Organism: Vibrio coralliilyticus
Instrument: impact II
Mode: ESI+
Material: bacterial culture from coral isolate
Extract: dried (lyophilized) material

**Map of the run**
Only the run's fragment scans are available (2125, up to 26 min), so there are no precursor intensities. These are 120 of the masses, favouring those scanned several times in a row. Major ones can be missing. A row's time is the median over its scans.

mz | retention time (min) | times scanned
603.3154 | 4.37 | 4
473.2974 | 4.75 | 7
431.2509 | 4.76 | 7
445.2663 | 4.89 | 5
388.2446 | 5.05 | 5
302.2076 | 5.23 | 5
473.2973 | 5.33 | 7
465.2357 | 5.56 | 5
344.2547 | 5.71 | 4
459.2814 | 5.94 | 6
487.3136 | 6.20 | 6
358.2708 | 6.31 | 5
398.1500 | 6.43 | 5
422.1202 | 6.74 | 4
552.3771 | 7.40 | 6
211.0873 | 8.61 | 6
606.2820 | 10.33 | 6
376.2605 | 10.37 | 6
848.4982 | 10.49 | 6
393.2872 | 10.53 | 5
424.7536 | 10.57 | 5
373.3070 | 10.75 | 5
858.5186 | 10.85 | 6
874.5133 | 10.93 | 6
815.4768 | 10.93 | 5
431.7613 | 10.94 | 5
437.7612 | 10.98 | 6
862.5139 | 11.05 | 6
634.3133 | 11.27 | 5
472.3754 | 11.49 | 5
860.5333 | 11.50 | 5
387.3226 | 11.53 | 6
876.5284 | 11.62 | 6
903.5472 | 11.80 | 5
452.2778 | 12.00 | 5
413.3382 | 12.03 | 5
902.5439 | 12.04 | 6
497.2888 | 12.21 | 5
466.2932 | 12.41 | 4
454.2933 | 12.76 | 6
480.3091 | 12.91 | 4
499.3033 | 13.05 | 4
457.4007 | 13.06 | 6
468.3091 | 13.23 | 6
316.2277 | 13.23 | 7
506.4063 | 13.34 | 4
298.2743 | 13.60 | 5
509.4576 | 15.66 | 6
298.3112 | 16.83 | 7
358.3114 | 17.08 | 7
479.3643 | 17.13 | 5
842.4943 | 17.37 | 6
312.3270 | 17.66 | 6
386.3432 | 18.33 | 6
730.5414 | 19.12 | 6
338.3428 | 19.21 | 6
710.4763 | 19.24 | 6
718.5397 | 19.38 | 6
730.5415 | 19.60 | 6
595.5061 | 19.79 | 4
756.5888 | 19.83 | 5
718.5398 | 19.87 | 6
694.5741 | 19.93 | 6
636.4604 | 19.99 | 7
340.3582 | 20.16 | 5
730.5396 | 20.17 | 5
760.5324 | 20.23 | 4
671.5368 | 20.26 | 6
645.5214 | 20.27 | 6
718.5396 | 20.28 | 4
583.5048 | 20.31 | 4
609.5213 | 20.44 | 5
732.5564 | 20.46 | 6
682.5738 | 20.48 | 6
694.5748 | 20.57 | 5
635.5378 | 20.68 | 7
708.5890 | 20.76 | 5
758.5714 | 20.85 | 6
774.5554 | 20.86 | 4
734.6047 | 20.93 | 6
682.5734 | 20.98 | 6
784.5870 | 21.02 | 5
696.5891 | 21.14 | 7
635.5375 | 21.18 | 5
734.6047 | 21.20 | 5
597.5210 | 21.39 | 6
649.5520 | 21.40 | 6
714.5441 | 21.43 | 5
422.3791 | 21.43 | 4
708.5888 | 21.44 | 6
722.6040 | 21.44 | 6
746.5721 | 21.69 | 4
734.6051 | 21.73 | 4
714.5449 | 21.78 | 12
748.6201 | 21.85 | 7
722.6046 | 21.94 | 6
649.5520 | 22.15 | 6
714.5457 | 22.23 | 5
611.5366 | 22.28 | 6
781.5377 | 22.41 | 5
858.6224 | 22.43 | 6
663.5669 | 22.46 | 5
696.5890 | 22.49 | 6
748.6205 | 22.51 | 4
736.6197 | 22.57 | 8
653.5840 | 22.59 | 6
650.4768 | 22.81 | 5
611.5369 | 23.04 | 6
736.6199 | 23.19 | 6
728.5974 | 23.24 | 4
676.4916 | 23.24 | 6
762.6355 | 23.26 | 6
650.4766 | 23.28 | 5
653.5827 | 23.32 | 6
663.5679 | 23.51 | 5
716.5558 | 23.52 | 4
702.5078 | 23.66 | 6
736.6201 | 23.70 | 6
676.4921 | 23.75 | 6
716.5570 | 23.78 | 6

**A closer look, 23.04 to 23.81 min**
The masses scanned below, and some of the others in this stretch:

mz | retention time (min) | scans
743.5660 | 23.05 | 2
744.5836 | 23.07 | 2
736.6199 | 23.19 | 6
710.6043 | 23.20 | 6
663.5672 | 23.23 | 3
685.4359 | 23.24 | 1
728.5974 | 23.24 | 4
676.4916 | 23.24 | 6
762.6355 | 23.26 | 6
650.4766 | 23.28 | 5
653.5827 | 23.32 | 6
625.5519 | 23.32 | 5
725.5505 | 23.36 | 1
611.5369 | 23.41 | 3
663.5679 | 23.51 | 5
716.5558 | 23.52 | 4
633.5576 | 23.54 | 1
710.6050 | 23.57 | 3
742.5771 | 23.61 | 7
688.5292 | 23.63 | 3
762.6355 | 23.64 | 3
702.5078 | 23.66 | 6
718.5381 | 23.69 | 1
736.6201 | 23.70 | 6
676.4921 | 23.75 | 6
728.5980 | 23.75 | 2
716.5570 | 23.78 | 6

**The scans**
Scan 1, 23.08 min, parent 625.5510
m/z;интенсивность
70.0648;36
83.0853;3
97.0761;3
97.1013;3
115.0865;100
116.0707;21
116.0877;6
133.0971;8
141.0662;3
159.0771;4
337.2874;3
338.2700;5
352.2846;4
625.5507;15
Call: Tentatively CCCCCCCCCCCCCCCC(=O)OC(CCCCCCCCCCCCC)CC(=O)NC(CCCN)C(=O)O or a related isomer (C37H72N2O5, [M+H]+). (p = 0.52).
Possible structures for C37H72N2O5 [M+H]+ (probability): CCCCCCCCCCCCCCCC(=O)OC(CCCCCCCCCCCCC)CC(=O)NC(CCCN)C(=O)O: 24%; CCCCCCCCCCCCCCCC(=O)OC(CCCCCCCC)CCCCCCC(=O)NC(CCCN)C(=O)O: 4%; something else: 72%
Assigned peaks: m/z 70.0648 C4H8N+; m/z 115.0865 C5H11N2O+; m/z 116.0707 C5H10NO2+; m/z 133.0971 C5H13N2O2+; m/z 338.2700 C20H36NO3+; m/z 625.5507 C37H73N2O5+ (precursor)

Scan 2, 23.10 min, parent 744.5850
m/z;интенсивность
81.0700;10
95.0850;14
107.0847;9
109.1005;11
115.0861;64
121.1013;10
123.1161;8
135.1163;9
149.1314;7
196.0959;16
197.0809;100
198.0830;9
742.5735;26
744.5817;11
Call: By mass alone: 135.1163 C10H15+, 123.1161 C9H15+, 121.1013 C9H13+, 115.0861 C5H11N2O+, 109.1005 C8H13+, 95.0850 C7H11+, 81.0700 C6H9+.

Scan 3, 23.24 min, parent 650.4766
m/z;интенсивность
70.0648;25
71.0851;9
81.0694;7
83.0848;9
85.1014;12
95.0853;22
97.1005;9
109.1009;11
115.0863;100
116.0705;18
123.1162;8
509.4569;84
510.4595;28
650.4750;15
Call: [M+H]+ of PE 29:0, C34H68NO8P (rule-based lipid annotation).
Assigned peaks: m/z 70.0648 C4H8N+; m/z 71.0851 C5H11+; m/z 81.0694 C6H9+; m/z 83.0848 C6H11+; m/z 85.1014 C6H13+; m/z 95.0853 C7H11+; m/z 97.1005 C7H13+; m/z 109.1009 C8H13+; m/z 116.0705 C5H10NO2+; m/z 123.1162 C9H15+; m/z 509.4569 C32H61O4+; m/z 650.4750 C34H69NO8P+ (precursor)

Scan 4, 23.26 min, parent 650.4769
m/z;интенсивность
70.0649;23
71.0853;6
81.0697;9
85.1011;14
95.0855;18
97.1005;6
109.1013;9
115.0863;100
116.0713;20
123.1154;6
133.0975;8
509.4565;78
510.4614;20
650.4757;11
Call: PE 29:0, C34H68NO8P, [M+H]+; phosphatidylethanolamine by its class-specific fragments.
Assigned peaks: m/z 70.0649 C4H8N+; m/z 71.0853 C5H11+; m/z 81.0697 C6H9+; m/z 85.1011 C6H13+; m/z 95.0855 C7H11+; m/z 97.1005 C7H13+; m/z 109.1013 C8H13+; m/z 116.0713 C5H10NO2+; m/z 509.4565 C32H61O4+; m/z 650.4757 C34H69NO8P+ (precursor)

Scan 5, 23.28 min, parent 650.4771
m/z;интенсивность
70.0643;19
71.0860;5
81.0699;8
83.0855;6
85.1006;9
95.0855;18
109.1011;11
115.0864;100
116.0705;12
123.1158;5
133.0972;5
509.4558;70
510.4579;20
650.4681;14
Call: PE 29:0, C34H68NO8P, [M+H]+; phosphatidylethanolamine by its class-specific fragments. Sum composition; the individual chains are not resolved.
Assigned peaks: m/z 70.0643 C4H8N+; m/z 71.0860 C5H11+; m/z 81.0699 C6H9+; m/z 83.0855 C6H11+; m/z 85.1006 C6H13+; m/z 95.0855 C7H11+; m/z 109.1011 C8H13+; m/z 116.0705 C5H10NO2+; m/z 123.1158 C9H15+; m/z 509.4558 C32H61O4+; m/z 650.4681 C34H69NO8P+ (precursor)

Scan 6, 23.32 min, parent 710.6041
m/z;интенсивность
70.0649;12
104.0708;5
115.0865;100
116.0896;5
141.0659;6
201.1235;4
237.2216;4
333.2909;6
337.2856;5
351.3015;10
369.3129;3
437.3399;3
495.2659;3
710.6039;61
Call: Ion C41H80N3O6+, likely [M+H]+ of C41H79N3O6; structure open. (p = 0.90).
Possible structures for C41H79N3O6 [M+H]+ (probability): CCCCCCCCCCCCCCCC(=O)OC(CCCCCCCCCCCCC)CC(=O)NC(CCCN)C(=O)NCCCC(=O)O (in silico): 11%; something else: 89%
Assigned peaks: m/z 70.0649 C4H8N+; m/z 104.0708 C4H10NO2+; m/z 115.0865 C5H11N2O+; m/z 141.0659 C6H9N2O2+; m/z 333.2909 C21H37N2O+; m/z 337.2856 C20H37N2O2+; m/z 351.3015 C21H39N2O2+; m/z 710.6039 C41H80N3O6+ (precursor)

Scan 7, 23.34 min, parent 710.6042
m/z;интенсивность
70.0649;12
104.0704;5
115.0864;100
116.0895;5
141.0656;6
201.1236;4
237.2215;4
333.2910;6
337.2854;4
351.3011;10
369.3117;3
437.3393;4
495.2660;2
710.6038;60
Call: Ion C41H80N3O6+, likely [M+H]+ of C41H79N3O6; structure open. (p = 0.91).
Possible structures for C41H79N3O6 [M+H]+ (probability): CCCCCCCCCCCCCCCC(=O)OC(CCCCCCCCCCCCC)CC(=O)NC(CCCN)C(=O)NCCCC(=O)O (in silico): 11%; something else: 89%
Assigned peaks: m/z 70.0649 C4H8N+; m/z 104.0704 C4H10NO2+; m/z 115.0864 C5H11N2O+; m/z 141.0656 C6H9N2O2+; m/z 201.1236 C9H17N2O3+; m/z 333.2910 C21H37N2O+; m/z 337.2854 C20H37N2O2+; m/z 351.3011 C21H39N2O2+; m/z 710.6038 C41H80N3O6+ (precursor)

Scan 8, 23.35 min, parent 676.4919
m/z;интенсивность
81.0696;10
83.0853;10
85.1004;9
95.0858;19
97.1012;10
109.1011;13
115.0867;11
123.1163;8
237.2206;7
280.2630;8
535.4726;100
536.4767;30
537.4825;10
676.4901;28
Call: phosphatidylethanolamine; PE 31:1; C36H70NO8P; [M+H]+.
Assigned peaks: m/z 81.0696 C6H9+; m/z 83.0853 C6H11+; m/z 85.1004 C6H13+; m/z 95.0858 C7H11+; m/z 97.1012 C7H13+; m/z 109.1011 C8H13+; m/z 123.1163 C9H15+; m/z 237.2206 C16H29O+; m/z 280.2630 C18H34NO+; m/z 535.4726 C34H63O4+; m/z 676.4901 C36H71NO8P+ (precursor)

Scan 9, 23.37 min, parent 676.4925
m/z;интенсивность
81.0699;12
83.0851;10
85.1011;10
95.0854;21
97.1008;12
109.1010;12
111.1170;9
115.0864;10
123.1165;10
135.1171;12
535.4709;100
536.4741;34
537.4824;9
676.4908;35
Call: Lipid: PE 31:1 (C36H70NO8P, [M+H]+).
Assigned peaks: m/z 81.0699 C6H9+; m/z 83.0851 C6H11+; m/z 85.1011 C6H13+; m/z 95.0854 C7H11+; m/z 97.1008 C7H13+; m/z 109.1010 C8H13+; m/z 111.1170 C8H15+; m/z 123.1165 C9H15+; m/z 135.1171 C10H15+; m/z 535.4709 C34H63O4+; m/z 676.4908 C36H71NO8P+ (precursor)

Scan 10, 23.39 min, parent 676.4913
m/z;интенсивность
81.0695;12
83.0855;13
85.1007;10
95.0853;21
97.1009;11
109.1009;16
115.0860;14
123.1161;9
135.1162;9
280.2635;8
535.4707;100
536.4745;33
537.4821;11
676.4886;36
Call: Level 3: PE 31:1 | C36H70NO8P | [M+H]+.
Assigned peaks: m/z 81.0695 C6H9+; m/z 83.0855 C6H11+; m/z 85.1007 C6H13+; m/z 95.0853 C7H11+; m/z 97.1009 C7H13+; m/z 109.1009 C8H13+; m/z 123.1161 C9H15+; m/z 135.1162 C10H15+; m/z 280.2635 C18H34NO+; m/z 535.4707 C34H63O4+; m/z 676.4886 C36H71NO8P+ (precursor)

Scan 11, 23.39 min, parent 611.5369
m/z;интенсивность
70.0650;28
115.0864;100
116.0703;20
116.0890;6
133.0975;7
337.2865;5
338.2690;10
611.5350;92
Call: Ion C36H71N2O5+, likely [M+H]+ of C36H70N2O5; structure open. (p = 0.99).
Possible structures for C36H70N2O5 [M+H]+ (probability): CCCCCCCCCCCCCCCC(=O)OC(CCCCCCC)CCCCCCC(=O)NC(CCCN)C(=O)O: 9%; CCCCCCCCCCCCCCCC(=O)OC(CCCCCCCCCCCC)CC(=O)NC(CCCN)C(=O)O (in silico): 6%; something else: 85%
Assigned peaks: m/z 70.0650 C4H8N+; m/z 115.0864 C5H11N2O+; m/z 116.0703 C5H10NO2+; m/z 133.0975 C5H13N2O2+; m/z 338.2690 C20H36NO3+; m/z 611.5350 C36H71N2O5+ (precursor)

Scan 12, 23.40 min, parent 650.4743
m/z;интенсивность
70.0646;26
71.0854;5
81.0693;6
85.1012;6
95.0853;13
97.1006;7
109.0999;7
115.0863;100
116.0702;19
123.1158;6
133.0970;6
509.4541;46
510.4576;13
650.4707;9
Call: [M+H]+ of PE 29:0, C34H68NO8P (rule-based lipid annotation).
Assigned peaks: m/z 70.0646 C4H8N+; m/z 71.0854 C5H11+; m/z 81.0693 C6H9+; m/z 85.1012 C6H13+; m/z 95.0853 C7H11+; m/z 97.1006 C7H13+; m/z 116.0702 C5H10NO2+; m/z 123.1158 C9H15+; m/z 509.4541 C32H61O4+; m/z 650.4707 C34H69NO8P+ (precursor)

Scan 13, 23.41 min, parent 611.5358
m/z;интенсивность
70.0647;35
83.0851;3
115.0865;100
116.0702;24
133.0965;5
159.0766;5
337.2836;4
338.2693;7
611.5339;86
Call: Ion C36H71N2O5+, likely [M+H]+ of C36H70N2O5; structure open. (p = 0.99). Class: Carboxylic acids and derivatives.
Possible structures for C36H70N2O5 [M+H]+ (probability): CCCCCCCCCCCCCCCC(=O)OC(CCCCCCC)CCCCCCC(=O)NC(CCCN)C(=O)O: 9%; CCCCCCCCCCCCCCCC(=O)OC(CCCCCCCCCCCC)CC(=O)NC(CCCN)C(=O)O (in silico): 6%; something else: 85%
Assigned peaks: m/z 70.0647 C4H8N+; m/z 115.0865 C5H11N2O+; m/z 116.0702 C5H10NO2+; m/z 133.0965 C5H13N2O2+; m/z 159.0766 C6H11N2O3+; m/z 338.2693 C20H36NO3+; m/z 611.5339 C36H71N2O5+ (precursor)

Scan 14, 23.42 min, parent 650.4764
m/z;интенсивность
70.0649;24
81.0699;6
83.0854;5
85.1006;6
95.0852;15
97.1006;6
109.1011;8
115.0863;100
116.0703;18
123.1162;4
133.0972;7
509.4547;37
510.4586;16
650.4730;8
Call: Fragments are those of a phosphatidylethanolamine. Mass fits PE 29:0, C34H68NO8P, as [M+H]+. Sum composition; the individual chains are not resolved.
Assigned peaks: m/z 70.0649 C4H8N+; m/z 81.0699 C6H9+; m/z 83.0854 C6H11+; m/z 85.1006 C6H13+; m/z 95.0852 C7H11+; m/z 97.1006 C7H13+; m/z 109.1011 C8H13+; m/z 116.0703 C5H10NO2+; m/z 123.1162 C9H15+; m/z 509.4547 C32H61O4+; m/z 650.4730 C34H69NO8P+ (precursor)

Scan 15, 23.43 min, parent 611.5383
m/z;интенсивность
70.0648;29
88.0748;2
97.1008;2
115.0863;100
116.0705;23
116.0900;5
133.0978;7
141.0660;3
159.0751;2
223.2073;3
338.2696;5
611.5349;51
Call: Ion C36H71N2O5+, likely [M+H]+ of C36H70N2O5; structure open. (p = 1.00).
Possible structures for C36H70N2O5 [M+H]+ (probability): CCCCCCCCCCCCCCCC(=O)OC(CCCCCCC)CCCCCCC(=O)NC(CCCN)C(=O)O: 9%; CCCCCCCCCCCCCCCC(=O)OC(CCCCCCCCCCCC)CC(=O)NC(CCCN)C(=O)O (in silico): 6%; something else: 85%
Assigned peaks: m/z 70.0648 C4H8N+; m/z 115.0863 C5H11N2O+; m/z 116.0705 C5H10NO2+; m/z 133.0978 C5H13N2O2+; m/z 338.2696 C20H36NO3+; m/z 611.5349 C36H71N2O5+ (precursor)

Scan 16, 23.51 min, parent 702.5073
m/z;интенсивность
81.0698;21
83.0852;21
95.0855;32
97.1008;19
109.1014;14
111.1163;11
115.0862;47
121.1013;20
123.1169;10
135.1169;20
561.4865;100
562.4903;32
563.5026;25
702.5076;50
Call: Fragments are those of a phosphatidylethanolamine. Mass fits PE 33:2, C38H72NO8P, as [M+H]+. Sum composition; the individual chains are not resolved.
Assigned peaks: m/z 81.0698 C6H9+; m/z 83.0852 C6H11+; m/z 95.0855 C7H11+; m/z 97.1008 C7H13+; m/z 109.1014 C8H13+; m/z 111.1163 C8H15+; m/z 121.1013 C9H13+; m/z 123.1169 C9H15+; m/z 135.1169 C10H15+; m/z 561.4865 C36H65O4+; m/z 563.5026 C36H67O4+; m/z 702.5076 C38H73NO8P+ (precursor)

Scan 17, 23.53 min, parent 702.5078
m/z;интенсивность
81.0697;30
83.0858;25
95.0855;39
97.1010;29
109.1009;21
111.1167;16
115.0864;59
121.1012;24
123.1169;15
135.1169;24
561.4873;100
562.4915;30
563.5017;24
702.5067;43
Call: Lipid: PE 33:2 (C38H72NO8P, [M+H]+).
Assigned peaks: m/z 81.0697 C6H9+; m/z 83.0858 C6H11+; m/z 95.0855 C7H11+; m/z 97.1010 C7H13+; m/z 109.1009 C8H13+; m/z 111.1167 C8H15+; m/z 121.1012 C9H13+; m/z 123.1169 C9H15+; m/z 135.1169 C10H15+; m/z 561.4873 C36H65O4+; m/z 563.5017 C36H67O4+; m/z 702.5067 C38H73NO8P+ (precursor)

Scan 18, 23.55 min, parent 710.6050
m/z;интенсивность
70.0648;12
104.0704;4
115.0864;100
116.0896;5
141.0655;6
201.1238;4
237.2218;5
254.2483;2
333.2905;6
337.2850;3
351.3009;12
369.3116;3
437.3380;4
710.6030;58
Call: Ion C41H80N3O6+, likely [M+H]+ of C41H79N3O6; structure open. (p = 0.91).
Possible structures for C41H79N3O6 [M+H]+ (probability): CCCCCCCCCCCCCCCC(=O)OC(CCCCCCCCCCCCC)CC(=O)NC(CCCN)C(=O)NCCCC(=O)O (in silico): 11%; something else: 89%
Assigned peaks: m/z 70.0648 C4H8N+; m/z 104.0704 C4H10NO2+; m/z 115.0864 C5H11N2O+; m/z 141.0655 C6H9N2O2+; m/z 201.1238 C9H17N2O3+; m/z 237.2218 C16H29O+; m/z 333.2905 C21H37N2O+; m/z 351.3009 C21H39N2O2+; m/z 710.6030 C41H80N3O6+ (precursor)

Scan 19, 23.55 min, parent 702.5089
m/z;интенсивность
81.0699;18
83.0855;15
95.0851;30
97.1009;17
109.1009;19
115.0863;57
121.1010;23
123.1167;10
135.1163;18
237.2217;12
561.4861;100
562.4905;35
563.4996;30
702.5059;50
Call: PE 33:2, C38H72NO8P, [M+H]+; phosphatidylethanolamine by its class-specific fragments.
Assigned peaks: m/z 81.0699 C6H9+; m/z 83.0855 C6H11+; m/z 95.0851 C7H11+; m/z 97.1009 C7H13+; m/z 109.1009 C8H13+; m/z 121.1010 C9H13+; m/z 123.1167 C9H15+; m/z 135.1163 C10H15+; m/z 237.2217 C16H29O+; m/z 561.4861 C36H65O4+; m/z 702.5059 C38H73NO8P+ (precursor)

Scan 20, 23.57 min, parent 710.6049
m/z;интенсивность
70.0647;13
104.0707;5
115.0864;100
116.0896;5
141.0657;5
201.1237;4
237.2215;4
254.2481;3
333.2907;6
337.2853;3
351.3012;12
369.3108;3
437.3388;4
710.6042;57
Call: Ion C41H80N3O6+, likely [M+H]+ of C41H79N3O6; structure open. (p = 0.91).
Possible structures for C41H79N3O6 [M+H]+ (probability): CCCCCCCCCCCCCCCC(=O)OC(CCCCCCCCCCCCC)CC(=O)NC(CCCN)C(=O)NCCCC(=O)O (in silico): 11%; something else: 89%
Assigned peaks: m/z 70.0647 C4H8N+; m/z 104.0707 C4H10NO2+; m/z 115.0864 C5H11N2O+; m/z 141.0657 C6H9N2O2+; m/z 201.1237 C9H17N2O3+; m/z 237.2215 C16H29O+; m/z 333.2907 C21H37N2O+; m/z 351.3012 C21H39N2O2+; m/z 710.6042 C41H80N3O6+ (precursor)

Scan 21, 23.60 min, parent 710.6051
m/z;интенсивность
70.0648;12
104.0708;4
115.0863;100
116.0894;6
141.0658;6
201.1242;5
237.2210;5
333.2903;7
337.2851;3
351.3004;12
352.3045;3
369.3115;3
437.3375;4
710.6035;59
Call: Ion C41H80N3O6+, likely [M+H]+ of C41H79N3O6; structure open. (p = 0.91).
Possible structures for C41H79N3O6 [M+H]+ (probability): CCCCCCCCCCCCCCCC(=O)OC(CCCCCCCCCCCCC)CC(=O)NC(CCCN)C(=O)NCCCC(=O)O (in silico): 11%; something else: 89%
Assigned peaks: m/z 70.0648 C4H8N+; m/z 115.0863 C5H11N2O+; m/z 141.0658 C6H9N2O2+; m/z 201.1242 C9H17N2O3+; m/z 237.2210 C16H29O+; m/z 333.2903 C21H37N2O+; m/z 351.3004 C21H39N2O2+; m/z 710.6035 C41H80N3O6+ (precursor)

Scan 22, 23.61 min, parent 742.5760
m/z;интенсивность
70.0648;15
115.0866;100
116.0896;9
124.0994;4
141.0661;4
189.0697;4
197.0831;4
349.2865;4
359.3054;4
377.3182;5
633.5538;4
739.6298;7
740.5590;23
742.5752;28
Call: By mass alone: 115.0866 C5H11N2O+, 70.0648 C4H8N+.

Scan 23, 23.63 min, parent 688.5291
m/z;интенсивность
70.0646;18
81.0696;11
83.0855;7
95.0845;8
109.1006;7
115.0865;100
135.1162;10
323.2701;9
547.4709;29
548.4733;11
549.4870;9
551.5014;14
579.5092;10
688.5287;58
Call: By mass alone: 135.1162 C10H15+, 115.0865 C5H11N2O+, 109.1006 C8H13+, 83.0855 C6H11+, 81.0696 C6H9+, 70.0646 C4H8N+.

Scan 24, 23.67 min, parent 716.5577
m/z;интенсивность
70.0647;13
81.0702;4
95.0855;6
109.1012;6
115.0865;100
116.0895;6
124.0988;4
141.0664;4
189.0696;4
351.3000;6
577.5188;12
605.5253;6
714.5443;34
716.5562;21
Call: By mass alone: 115.0865 C5H11N2O+, 109.1012 C8H13+, 95.0855 C7H11+, 70.0647 C4H8N+.

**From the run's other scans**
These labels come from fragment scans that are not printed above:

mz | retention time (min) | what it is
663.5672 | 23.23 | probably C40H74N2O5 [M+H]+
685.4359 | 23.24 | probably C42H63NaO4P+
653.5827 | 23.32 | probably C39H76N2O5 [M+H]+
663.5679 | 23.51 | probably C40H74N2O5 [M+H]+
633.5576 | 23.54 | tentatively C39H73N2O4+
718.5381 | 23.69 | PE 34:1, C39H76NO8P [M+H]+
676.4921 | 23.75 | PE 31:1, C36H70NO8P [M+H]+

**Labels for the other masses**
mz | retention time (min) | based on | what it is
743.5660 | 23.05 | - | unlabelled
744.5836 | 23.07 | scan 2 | unlabelled
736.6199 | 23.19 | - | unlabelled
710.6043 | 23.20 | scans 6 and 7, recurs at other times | probably C41H79N3O6 [M+H]+ (perhaps background, or a peak's tail)
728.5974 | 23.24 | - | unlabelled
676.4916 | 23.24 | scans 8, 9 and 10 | PE 31:1, C36H70NO8P [M+H]+
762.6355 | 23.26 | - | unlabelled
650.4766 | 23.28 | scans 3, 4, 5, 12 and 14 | PE 29:0, C34H68NO8P [M+H]+
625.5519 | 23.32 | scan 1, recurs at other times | tentatively CCCCCCCCCCCCCCCC(=O)OC(CCCCCCCCCCCCC)CC(=O)NC(CCCN)C(=O)O or an isomer, C37H72N2O5 [M+H]+ (perhaps background, or a peak's tail)
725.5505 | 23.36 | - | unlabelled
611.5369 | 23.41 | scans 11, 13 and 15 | probably C36H70N2O5 [M+H]+
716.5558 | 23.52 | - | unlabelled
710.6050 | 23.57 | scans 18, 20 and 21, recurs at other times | probably C41H79N3O6 [M+H]+ (perhaps background, or a peak's tail)
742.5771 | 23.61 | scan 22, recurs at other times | unlabelled (perhaps background, or a peak's tail)
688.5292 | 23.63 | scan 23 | unlabelled
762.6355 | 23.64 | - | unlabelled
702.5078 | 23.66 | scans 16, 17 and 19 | PE 33:2, C38H72NO8P [M+H]+
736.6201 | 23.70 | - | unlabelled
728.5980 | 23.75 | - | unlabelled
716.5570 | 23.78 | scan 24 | unlabelled